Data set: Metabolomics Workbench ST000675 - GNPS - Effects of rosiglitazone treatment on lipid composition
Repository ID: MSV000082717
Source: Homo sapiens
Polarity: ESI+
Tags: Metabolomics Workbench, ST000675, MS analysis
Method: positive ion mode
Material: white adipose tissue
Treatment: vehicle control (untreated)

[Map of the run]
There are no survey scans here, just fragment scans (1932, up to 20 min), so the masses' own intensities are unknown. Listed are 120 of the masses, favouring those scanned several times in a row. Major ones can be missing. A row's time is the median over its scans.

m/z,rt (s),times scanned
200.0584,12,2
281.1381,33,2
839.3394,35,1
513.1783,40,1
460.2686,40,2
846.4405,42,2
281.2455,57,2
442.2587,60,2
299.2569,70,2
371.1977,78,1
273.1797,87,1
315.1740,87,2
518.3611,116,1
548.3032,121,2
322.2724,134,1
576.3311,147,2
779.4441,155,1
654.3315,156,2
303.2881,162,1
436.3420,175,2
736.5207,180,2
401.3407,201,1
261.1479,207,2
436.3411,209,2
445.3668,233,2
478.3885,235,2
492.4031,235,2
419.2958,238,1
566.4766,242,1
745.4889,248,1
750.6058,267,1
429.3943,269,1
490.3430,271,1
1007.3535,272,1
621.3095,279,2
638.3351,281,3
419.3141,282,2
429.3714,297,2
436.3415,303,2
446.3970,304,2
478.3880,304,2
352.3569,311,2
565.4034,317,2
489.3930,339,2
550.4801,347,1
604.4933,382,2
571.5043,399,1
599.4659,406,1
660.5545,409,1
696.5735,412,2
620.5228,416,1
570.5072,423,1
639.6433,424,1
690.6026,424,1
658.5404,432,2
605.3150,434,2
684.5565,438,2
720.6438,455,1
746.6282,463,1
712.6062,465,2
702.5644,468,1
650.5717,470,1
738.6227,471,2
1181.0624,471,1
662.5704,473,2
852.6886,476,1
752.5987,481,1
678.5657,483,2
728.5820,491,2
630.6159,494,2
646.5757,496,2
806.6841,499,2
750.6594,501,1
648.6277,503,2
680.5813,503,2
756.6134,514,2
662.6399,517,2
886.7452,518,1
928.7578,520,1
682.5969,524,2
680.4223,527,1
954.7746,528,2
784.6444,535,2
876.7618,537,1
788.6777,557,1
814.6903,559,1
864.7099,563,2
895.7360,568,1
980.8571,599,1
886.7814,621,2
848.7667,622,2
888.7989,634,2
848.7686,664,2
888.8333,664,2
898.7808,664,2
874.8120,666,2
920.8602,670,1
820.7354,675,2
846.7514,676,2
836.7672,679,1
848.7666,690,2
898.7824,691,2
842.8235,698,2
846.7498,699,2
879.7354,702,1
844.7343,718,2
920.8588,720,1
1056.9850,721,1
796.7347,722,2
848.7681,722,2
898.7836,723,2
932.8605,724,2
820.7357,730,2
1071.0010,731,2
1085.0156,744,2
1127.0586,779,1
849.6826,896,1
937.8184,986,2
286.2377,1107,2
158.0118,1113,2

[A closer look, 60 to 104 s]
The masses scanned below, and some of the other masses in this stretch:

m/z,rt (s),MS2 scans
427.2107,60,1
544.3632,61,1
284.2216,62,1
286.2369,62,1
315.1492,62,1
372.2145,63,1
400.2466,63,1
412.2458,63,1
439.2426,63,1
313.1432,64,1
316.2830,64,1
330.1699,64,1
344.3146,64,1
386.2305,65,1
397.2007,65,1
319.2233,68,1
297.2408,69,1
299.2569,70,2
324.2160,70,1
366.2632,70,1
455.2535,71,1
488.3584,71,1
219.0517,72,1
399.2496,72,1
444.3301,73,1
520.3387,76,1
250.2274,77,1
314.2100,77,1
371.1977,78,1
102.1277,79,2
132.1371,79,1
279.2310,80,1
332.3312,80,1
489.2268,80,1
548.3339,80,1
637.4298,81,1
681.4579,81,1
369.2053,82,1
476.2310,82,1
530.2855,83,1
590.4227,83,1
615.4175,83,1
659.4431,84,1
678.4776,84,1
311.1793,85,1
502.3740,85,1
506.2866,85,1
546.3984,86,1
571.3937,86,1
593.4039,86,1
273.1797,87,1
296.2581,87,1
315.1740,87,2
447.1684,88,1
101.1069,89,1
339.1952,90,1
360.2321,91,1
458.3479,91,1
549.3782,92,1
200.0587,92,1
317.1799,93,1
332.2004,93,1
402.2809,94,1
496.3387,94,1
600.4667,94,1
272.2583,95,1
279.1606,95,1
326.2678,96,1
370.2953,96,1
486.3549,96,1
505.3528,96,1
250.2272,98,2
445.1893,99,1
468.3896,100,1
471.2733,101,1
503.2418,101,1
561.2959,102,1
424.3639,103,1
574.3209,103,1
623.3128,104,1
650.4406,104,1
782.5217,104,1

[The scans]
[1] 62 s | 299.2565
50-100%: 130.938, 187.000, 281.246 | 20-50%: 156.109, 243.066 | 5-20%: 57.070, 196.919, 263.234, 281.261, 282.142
Composition C18H35O3+; not identified further. A better scan would help confirm this. Much of the strong signal is not assigned to this ion.

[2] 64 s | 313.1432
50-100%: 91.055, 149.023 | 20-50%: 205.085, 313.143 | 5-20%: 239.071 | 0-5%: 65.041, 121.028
[M+H]+ of C19H20O4; probably Benzyl butyl phthalate, CCCCOC(=O)c1ccccc1C(=O)OCc1ccccc1 or a near isomer. Likely class: Benzene and substituted derivatives.
Peak formulas, by exact mass: 313.143 = C19H21O4+ (precursor); 239.071 = C15H11O3+ loss of C4H10O; 205.085 = C12H13O3+; 149.023 = C8H5O3+; 91.055 = C7H7+
Candidates for C19H20O4 [M+H]+, with the chance of each: Benzyl butyl phthalate, CCCCOC(=O)c1ccccc1C(=O)OCc1ccccc1 45%; other 55%

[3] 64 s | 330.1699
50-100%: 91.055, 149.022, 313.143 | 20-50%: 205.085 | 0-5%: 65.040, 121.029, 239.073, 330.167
Benzyl butyl phthalate, CCCCOC(=O)c1ccccc1C(=O)OCc1ccccc1 or a close isomer (C19H20O4, [M+NH4]+).
Peak formulas, by exact mass: 330.167 = C19H24NO4+ (precursor); 313.143 = C19H21O4+ loss of NH3; 205.085 = C12H13O3+; 149.022 = C8H5O3+; 91.055 = C7H7+

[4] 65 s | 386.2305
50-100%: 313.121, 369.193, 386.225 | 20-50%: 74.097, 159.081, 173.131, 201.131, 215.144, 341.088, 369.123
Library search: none. No confident formula. By mass alone: 74.097 C4H12N+.

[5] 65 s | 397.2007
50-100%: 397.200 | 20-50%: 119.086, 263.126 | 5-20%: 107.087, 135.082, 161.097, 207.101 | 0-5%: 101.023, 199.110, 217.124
Tentative composition C24H29O5+.
Peak formulas, by exact mass: 397.200 = C24H29O5+ (precursor); 263.126 = C15H19O4+; 207.101 = C12H15O3+; 161.097 = C11H13O+; 135.082 = C9H11O+; 119.086 = C9H11+; 101.023 = C4H5O3+
Candidates for C24H30O6 [M+H-H2O]+, with the chance of each: Dimethyldibenzylidene sorbitol, Cc1ccc(C2OC3COC(c4ccc(C)c(C)c4)OC3C(C(O)CO)O2)cc1C 10%; Cc1cc(C)cc(C2OC3COC(c4cc(C)cc(C)c4)OC3C(C(O)CO)O2)c1 3%; other 87%

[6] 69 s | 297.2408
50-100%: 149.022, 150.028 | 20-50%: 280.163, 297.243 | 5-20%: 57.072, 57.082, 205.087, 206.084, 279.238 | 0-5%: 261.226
Tentative composition C18H33O3+. A better scan would help confirm this. Much of the strong signal is not assigned to this ion.

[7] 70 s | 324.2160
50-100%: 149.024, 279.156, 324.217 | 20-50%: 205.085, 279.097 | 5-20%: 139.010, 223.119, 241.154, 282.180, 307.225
Tentative composition C18H30NO4+. This spectrum alone may not be enough to confirm it.

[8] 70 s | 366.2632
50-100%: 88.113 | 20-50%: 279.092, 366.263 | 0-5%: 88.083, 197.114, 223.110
Tentative composition C21H36NO4+. A better scan would help confirm this.
Peak formulas, by exact mass: 366.263 = C21H36NO4+ (precursor); 88.113 = C5H14N+

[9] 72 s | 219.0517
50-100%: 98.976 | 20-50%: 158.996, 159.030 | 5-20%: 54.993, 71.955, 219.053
Likely metal adduct ion.

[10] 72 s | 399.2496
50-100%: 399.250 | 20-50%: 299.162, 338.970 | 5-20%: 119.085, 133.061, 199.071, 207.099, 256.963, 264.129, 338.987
Tentatively Tri(butoxyethyl)phosphate, CCCCOCCOP(=O)(OCCOCCCC)OCCOCCCC or a related isomer (C18H39O7P, [M+H]+).

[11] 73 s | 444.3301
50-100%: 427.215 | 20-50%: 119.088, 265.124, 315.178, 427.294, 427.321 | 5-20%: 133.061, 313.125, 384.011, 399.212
Tentative composition C24H46NO6+. This spectrum alone may not be enough to confirm it. Much of the strong signal is not assigned to this ion.

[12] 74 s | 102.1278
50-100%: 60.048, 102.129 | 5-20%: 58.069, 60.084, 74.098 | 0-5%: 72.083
Tentative composition C6H16N+.

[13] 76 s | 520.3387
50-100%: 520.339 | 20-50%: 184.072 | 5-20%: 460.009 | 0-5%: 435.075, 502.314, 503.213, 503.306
Composition C26H51NO7P+; not identified further. A better scan would help confirm this.

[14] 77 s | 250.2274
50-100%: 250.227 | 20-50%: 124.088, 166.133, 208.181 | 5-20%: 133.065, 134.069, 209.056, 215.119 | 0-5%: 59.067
Tentative composition C15H28N3+. A better scan would help confirm this.
Peak formulas, by exact mass: 250.227 = C15H28N3+ (precursor); 208.181 = C12H22N3+ loss of C3H6; 166.133 = C9H16N3+ loss of C6H12

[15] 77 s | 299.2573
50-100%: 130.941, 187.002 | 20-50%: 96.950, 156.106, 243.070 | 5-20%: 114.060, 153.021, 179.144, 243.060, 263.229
Tentative composition C18H35O3+. A better scan would help confirm this. Much of the strong signal is not assigned to this ion.

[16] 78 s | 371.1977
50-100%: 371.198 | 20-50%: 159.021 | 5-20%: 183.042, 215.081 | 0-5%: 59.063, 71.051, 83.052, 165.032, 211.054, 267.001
Likely metal adduct ion.

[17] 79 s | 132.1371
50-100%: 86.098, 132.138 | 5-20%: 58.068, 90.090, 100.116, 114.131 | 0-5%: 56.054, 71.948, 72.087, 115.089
Tentative composition C7H18NO+. A better scan would help confirm this.

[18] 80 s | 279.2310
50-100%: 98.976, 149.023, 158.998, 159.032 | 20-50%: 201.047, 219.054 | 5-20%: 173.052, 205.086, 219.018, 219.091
Tentative composition C18H31O2+. This spectrum alone may not be enough to confirm it. Much of the strong signal is not assigned to this ion.

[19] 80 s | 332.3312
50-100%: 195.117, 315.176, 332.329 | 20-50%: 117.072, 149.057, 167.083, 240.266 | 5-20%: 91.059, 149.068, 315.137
Tentative composition C23H42N+. Much of the strong signal is not assigned to this ion.

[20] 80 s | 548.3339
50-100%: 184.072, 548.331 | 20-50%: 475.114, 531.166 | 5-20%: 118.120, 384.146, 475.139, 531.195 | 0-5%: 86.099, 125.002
Tentative composition C27H51NO8P+.

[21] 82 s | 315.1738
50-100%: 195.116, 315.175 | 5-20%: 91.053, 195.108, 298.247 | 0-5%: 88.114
Tentative composition C23H23O+. A better scan would help confirm this.
Peak formulas, by exact mass: 315.175 = C23H23O+ (precursor); 195.116 = C15H15+

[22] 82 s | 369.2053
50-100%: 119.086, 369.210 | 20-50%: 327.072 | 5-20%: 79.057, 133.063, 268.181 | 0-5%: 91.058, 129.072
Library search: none. Ranked ion formulas (unconfirmed): C24H25N4+ 0.10. By mass alone: 119.086 C9H11+.

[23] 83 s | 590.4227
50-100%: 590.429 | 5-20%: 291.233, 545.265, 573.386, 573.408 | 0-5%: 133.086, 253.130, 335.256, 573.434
Tentative composition C31H60NO9+. A better scan would help confirm this.

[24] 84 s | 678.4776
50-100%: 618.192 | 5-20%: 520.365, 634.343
Tentative composition C35H68NO11+. A better scan would help confirm this.

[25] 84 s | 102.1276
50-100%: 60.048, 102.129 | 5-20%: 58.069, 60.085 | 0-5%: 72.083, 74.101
Tentative composition C6H16N+.

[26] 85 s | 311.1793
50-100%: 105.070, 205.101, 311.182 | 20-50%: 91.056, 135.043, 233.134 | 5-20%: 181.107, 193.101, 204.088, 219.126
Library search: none. No confident formula. Precursor loses C6H6 to 233.134. By mass alone: 105.070 C8H9+.

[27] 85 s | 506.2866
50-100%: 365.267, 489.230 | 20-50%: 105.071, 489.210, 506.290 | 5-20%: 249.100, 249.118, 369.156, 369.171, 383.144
Tentative composition C24H45NO8P+.

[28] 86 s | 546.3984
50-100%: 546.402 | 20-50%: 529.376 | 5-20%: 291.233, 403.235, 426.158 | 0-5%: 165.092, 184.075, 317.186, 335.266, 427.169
C29H56NO8+; most likely C29H52O8 as [M+NH4]+. No structure assigned. A better scan would help confirm this.
Peak formulas, by exact mass: 546.402 = C29H56NO8+ (precursor); 529.376 = C29H53O8+ loss of NH3; 403.235 = C20H35O8+; 291.233 = C19H31O2+; 184.075 = C12H10NO+
Candidates for C29H52O8 [M+NH4]+, with the chance of each: CCCCCCC(C)(C)c1ccc(OCCOCCOCCOCCOCCOCCOCCO)cc1 28%; CCCCCCCCCc1ccc(OCCOCCOCCOCCOCCOCCOCCO)cc1 13%; CCC(C)CCC(CC)c1ccc(OCCOCCOCCOCCOCCOCCOCCO)cc1 4%; CC(C)CCCCCCc1ccc(OCCOCCOCCOCCOCCOCCOCCO)cc1 4%; other 51%

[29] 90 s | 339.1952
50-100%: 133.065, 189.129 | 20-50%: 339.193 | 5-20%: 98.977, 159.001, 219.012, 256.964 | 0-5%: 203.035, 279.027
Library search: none. No confident formula.

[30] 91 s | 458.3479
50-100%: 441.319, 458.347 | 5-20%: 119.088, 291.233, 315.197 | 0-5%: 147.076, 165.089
C25H48NO6+; most likely C25H44O6 as [M+NH4]+. No structure assigned. A better scan would help confirm this.
Peak formulas, by exact mass: 458.347 = C25H48NO6+ (precursor); 441.319 = C25H45O6+ loss of NH3
Candidates for C25H44O6 [M+NH4]+, with the chance of each: CCCCCCC(C)(C)c1ccc(OCCOCCOCCOCCOCCO)cc1 40%; CCCCCCCCCc1ccc(OCCOCCOCCOCCOCCO)cc1 5%; CCC(C)CCC(CC)c1ccc(OCCOCCOCCOCCOCCO)cc1 3%; CCCCCC(C)(CC)c1ccc(OCCOCCOCCOCCOCCO)cc1 3%; other 49%

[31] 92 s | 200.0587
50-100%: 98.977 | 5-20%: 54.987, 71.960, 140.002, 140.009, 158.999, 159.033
Reads as calcium adduct ion (CaC7H14NO3+).

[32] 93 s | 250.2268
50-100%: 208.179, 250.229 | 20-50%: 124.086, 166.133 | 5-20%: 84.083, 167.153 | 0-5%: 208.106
C15H28N3+; most likely C15H27N3 as [M+H]+. No structure assigned.
Peak formulas, by exact mass: 250.229 = C15H28N3+ (precursor); 208.179 = C12H22N3+ loss of C3H6; 167.153 = C10H19N2+ loss of C5H9N; 166.133 = C9H16N3+ loss of C6H12; 124.086 = C6H10N3+

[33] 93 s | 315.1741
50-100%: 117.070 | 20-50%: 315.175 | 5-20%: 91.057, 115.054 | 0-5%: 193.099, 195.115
Tentative composition C23H23O+.
Peak formulas, by exact mass: 315.175 = C23H23O+ (precursor); 117.070 = C9H9+; 115.054 = C9H7+

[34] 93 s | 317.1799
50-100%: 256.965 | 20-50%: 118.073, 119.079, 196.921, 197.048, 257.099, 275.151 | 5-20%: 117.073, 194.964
Tentative composition C23H23O+. The selected precursor is its M+2 isotope peak.

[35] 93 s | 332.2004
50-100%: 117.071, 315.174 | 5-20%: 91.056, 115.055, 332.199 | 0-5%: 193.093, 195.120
Tentative composition C23H26NO+.
Peak formulas, by exact mass: 332.199 = C23H26NO+ (precursor); 315.174 = C23H23O+ loss of NH3; 117.071 = C9H9+; 115.055 = C9H7+

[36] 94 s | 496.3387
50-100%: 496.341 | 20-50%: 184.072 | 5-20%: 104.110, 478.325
Tentative composition C24H51NO7P+. A better scan would help confirm this.

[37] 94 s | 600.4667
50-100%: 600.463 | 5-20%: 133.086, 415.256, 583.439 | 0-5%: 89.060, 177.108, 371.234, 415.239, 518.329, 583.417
[M+NH4]+ of C30H62O10; probably Polidocanol, CCCCCCCCCCCCOCCOCCOCCOCCOCCOCCOCCOCCOCCO or a near isomer. Likely class: Organooxygen compounds.
Peak formulas, by exact mass: 600.463 = C30H66NO10+ (precursor); 583.439 = C30H63O10+ loss of NH3; 415.256 = C18H39O10+; 133.086 = C6H13O3+; 89.060 = C4H9O2+

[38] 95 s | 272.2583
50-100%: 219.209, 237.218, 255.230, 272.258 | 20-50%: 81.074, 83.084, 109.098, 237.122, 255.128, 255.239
Composition C16H34NO2+; not identified further.

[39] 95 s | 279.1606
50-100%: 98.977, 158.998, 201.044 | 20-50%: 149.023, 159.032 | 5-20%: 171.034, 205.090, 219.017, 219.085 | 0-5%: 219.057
Reads as calcium adduct ion (CaC10H27N2O4+).

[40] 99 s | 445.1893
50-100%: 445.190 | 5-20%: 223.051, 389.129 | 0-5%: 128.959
Tentative composition C22H29N4O4S+.
Peak formulas, by exact mass: 445.190 = C22H29N4O4S+ (precursor); 389.129 = C18H21N4O4S+ loss of C4H8; 223.051 = C13H7N2O2+

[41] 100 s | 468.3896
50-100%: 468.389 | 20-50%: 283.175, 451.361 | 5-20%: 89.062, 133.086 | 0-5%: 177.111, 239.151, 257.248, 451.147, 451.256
C24H54NO7+; most likely C24H50O7 as [M+NH4]+. No structure assigned. Likely class: Organooxygen compounds.
Peak formulas, by exact mass: 468.389 = C24H54NO7+ (precursor); 451.361 = C24H51O7+ loss of NH3; 283.175 = C12H27O7+
Candidates for C24H50O7 [M+NH4]+, with the chance of each: Hexaethylene glycol monododecyl ether, CCCCCCCCCCCCOCCOCCOCCOCCOCCOCCO 45%; CCCCCCCCCCC(C)OCCOCCOCCOCCOCCOCCO (in silico) 4%; CCCCCCCC(CCCC)OCCOCCOCCOCCOCCOCCO 3%; other 48%

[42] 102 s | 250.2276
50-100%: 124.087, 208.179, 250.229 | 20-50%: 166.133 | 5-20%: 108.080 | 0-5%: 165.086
C15H28N3+; most likely C15H27N3 as [M+H]+. No structure assigned.
Peak formulas, by exact mass: 250.229 = C15H28N3+ (precursor); 166.133 = C9H16N3+ loss of C6H12; 124.087 = C6H10N3+; 108.080 = C7H10N+

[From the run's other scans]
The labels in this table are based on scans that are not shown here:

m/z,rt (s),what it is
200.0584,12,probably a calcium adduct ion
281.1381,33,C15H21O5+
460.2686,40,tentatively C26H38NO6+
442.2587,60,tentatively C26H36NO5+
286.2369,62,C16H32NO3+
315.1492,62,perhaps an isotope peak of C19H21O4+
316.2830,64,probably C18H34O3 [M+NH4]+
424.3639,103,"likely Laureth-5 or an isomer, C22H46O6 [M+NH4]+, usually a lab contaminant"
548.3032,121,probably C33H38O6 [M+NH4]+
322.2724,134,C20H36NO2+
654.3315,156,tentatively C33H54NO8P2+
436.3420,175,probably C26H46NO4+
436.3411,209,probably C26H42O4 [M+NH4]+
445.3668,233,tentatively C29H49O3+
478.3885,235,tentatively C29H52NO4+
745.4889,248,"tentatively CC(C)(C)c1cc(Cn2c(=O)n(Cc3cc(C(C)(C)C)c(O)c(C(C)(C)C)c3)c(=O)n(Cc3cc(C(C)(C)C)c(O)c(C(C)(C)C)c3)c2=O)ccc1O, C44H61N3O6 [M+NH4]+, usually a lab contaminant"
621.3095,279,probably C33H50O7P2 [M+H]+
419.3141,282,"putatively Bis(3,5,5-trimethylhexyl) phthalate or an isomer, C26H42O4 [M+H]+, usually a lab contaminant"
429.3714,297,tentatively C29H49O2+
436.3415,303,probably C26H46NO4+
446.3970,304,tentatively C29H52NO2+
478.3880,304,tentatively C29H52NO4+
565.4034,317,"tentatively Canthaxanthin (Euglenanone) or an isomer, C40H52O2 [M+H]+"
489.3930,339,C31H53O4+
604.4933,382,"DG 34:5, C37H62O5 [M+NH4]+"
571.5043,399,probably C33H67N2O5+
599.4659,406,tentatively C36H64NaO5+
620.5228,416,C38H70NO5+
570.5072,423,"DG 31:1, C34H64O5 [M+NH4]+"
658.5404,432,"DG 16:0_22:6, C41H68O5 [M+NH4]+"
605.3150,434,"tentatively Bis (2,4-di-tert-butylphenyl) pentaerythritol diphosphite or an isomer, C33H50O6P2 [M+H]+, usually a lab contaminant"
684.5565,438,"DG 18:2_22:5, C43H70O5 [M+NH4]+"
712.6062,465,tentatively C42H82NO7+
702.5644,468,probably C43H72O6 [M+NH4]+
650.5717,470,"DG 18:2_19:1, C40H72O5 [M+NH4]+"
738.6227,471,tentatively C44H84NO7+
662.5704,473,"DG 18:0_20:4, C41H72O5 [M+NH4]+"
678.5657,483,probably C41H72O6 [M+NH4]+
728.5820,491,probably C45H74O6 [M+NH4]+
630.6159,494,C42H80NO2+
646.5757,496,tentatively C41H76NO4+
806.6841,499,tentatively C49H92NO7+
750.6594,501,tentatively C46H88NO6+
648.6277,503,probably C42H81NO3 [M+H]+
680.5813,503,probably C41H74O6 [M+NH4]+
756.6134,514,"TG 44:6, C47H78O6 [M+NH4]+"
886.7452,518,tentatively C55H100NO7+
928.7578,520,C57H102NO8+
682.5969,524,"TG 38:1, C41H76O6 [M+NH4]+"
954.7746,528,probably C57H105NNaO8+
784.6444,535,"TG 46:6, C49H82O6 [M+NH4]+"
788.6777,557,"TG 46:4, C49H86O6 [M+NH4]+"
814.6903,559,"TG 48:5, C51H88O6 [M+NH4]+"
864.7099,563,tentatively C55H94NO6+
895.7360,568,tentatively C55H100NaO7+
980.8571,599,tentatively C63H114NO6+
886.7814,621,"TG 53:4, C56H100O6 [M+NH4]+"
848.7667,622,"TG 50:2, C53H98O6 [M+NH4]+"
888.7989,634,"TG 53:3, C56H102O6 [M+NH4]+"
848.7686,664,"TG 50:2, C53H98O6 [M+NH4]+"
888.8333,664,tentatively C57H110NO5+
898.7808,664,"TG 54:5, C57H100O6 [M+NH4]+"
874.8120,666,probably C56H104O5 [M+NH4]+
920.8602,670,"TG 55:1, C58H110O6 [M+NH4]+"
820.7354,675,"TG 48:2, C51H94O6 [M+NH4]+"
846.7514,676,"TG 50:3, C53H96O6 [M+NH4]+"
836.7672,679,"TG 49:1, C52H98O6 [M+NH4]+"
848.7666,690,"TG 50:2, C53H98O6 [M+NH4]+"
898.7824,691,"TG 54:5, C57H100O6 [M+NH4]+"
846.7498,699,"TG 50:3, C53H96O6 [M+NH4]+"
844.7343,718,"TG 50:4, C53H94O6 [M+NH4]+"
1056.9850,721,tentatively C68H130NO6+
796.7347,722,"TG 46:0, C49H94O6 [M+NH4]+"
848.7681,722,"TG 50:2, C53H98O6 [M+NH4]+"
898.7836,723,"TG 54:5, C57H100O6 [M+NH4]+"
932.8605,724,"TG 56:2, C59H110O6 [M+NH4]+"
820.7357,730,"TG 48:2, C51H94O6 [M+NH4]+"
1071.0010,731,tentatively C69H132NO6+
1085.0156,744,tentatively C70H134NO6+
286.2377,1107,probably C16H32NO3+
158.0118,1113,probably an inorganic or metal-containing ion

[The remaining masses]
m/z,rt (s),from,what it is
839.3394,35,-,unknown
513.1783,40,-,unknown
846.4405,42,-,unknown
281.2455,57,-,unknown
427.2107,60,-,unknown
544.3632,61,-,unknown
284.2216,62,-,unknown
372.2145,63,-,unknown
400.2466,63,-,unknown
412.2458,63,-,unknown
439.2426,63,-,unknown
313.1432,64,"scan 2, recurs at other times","likely Benzyl butyl phthalate or an isomer, C19H20O4 [M+H]+, usually a lab contaminant (perhaps background, or a peak's tail)"
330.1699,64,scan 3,"Benzyl butyl phthalate or an isomer, C19H20O4 [M+NH4]+, usually a lab contaminant"
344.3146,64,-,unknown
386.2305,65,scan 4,unknown
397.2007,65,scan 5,tentatively C24H29O5+
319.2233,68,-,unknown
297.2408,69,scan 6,tentatively C18H33O3+ (the spectrum may be mixed)
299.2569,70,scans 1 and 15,probably C18H35O3+ (the spectrum may be mixed)
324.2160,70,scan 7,tentatively C18H30NO4+
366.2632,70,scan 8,tentatively C21H36NO4+
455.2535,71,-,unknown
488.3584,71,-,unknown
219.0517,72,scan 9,probably a metal adduct ion
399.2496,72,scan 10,"tentatively Tri(butoxyethyl)phosphate or an isomer, C18H39O7P [M+H]+, usually a lab contaminant"
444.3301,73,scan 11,tentatively C24H46NO6+ (the spectrum may be mixed)
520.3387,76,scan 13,probably C26H51NO7P+
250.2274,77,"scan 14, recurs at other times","tentatively C15H28N3+ (perhaps background, or a peak's tail)"
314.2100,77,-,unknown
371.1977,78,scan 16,probably a metal adduct ion
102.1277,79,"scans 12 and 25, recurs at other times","tentatively C6H16N+ (perhaps background, or a peak's tail)"
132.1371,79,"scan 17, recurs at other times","tentatively C7H18NO+ (perhaps background, or a peak's tail)"
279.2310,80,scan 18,tentatively C18H31O2+ (the spectrum may be mixed)
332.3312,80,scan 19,tentatively C23H42N+ (the spectrum may be mixed)
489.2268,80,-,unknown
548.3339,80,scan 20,tentatively C27H51NO8P+
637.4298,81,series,"probably an ethoxylated polymer, in a series 44.026 Da apart in neutral mass"
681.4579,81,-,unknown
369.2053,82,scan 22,unknown
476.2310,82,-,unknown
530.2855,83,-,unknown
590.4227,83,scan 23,tentatively C31H60NO9+
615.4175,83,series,"probably an ethoxylated polymer, in a series 44.026 Da apart in neutral mass"
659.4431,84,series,"probably an ethoxylated polymer, in a series 44.026 Da apart in neutral mass"
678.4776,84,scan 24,tentatively C35H68NO11+
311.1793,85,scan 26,unknown
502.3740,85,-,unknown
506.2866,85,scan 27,tentatively C24H45NO8P+
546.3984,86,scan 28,probably C29H52O8 [M+NH4]+
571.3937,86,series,"probably an ethoxylated polymer, in a series 44.026 Da apart in neutral mass"
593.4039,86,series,"probably an ethoxylated polymer, in a series 44.026 Da apart in neutral mass"
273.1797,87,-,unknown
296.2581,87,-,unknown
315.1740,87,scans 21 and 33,tentatively C23H23O+
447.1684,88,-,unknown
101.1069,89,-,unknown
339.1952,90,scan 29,unknown
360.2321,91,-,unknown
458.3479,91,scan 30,probably C25H44O6 [M+NH4]+
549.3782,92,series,"probably an ethoxylated polymer, in a series 44.026 Da apart in neutral mass"
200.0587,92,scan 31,probably a calcium adduct ion
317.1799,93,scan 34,perhaps an isotope peak of C23H23O+
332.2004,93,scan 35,tentatively C23H26NO+
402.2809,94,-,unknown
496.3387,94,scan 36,tentatively C24H51NO7P+
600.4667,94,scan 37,"likely Polidocanol or an isomer, C30H62O10 [M+NH4]+, usually a lab contaminant"
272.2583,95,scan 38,probably C16H34NO2+
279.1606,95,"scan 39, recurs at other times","probably a calcium adduct ion (perhaps background, or a peak's tail)"
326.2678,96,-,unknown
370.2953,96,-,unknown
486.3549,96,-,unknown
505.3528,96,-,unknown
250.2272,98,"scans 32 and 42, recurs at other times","probably C15H27N3 [M+H]+ (perhaps background, or a peak's tail)"
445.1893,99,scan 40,tentatively C22H29N4O4S+
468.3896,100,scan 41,probably C24H50O7 [M+NH4]+
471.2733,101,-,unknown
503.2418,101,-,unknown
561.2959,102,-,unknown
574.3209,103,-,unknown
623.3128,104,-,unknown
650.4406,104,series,"probably an ethoxylated polymer, in a series 44.026 Da apart in neutral mass"
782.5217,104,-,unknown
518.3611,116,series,"probably an ethoxylated polymer, in a series 44.026 Da apart in neutral mass"
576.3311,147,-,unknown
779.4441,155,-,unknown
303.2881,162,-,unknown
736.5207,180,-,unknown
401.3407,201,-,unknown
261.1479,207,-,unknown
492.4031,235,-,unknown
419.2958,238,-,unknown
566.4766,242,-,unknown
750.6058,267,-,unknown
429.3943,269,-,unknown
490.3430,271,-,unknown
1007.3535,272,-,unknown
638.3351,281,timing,probably [M+NH4]+ of the molecule that gives 621.3095 (C33H50O7P2)
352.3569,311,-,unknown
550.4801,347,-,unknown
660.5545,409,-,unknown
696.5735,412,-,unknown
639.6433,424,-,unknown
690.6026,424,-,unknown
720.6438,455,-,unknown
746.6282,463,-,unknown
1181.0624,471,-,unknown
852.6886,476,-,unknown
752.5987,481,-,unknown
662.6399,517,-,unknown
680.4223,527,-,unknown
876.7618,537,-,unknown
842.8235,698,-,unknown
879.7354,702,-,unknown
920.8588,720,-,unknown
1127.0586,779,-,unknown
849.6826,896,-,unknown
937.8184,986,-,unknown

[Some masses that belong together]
- At 279 s, 2 masses probably come from one molecule, C33H50O7P2: 621.3095 [M+H]+ and 638.3351 [M+NH4]+.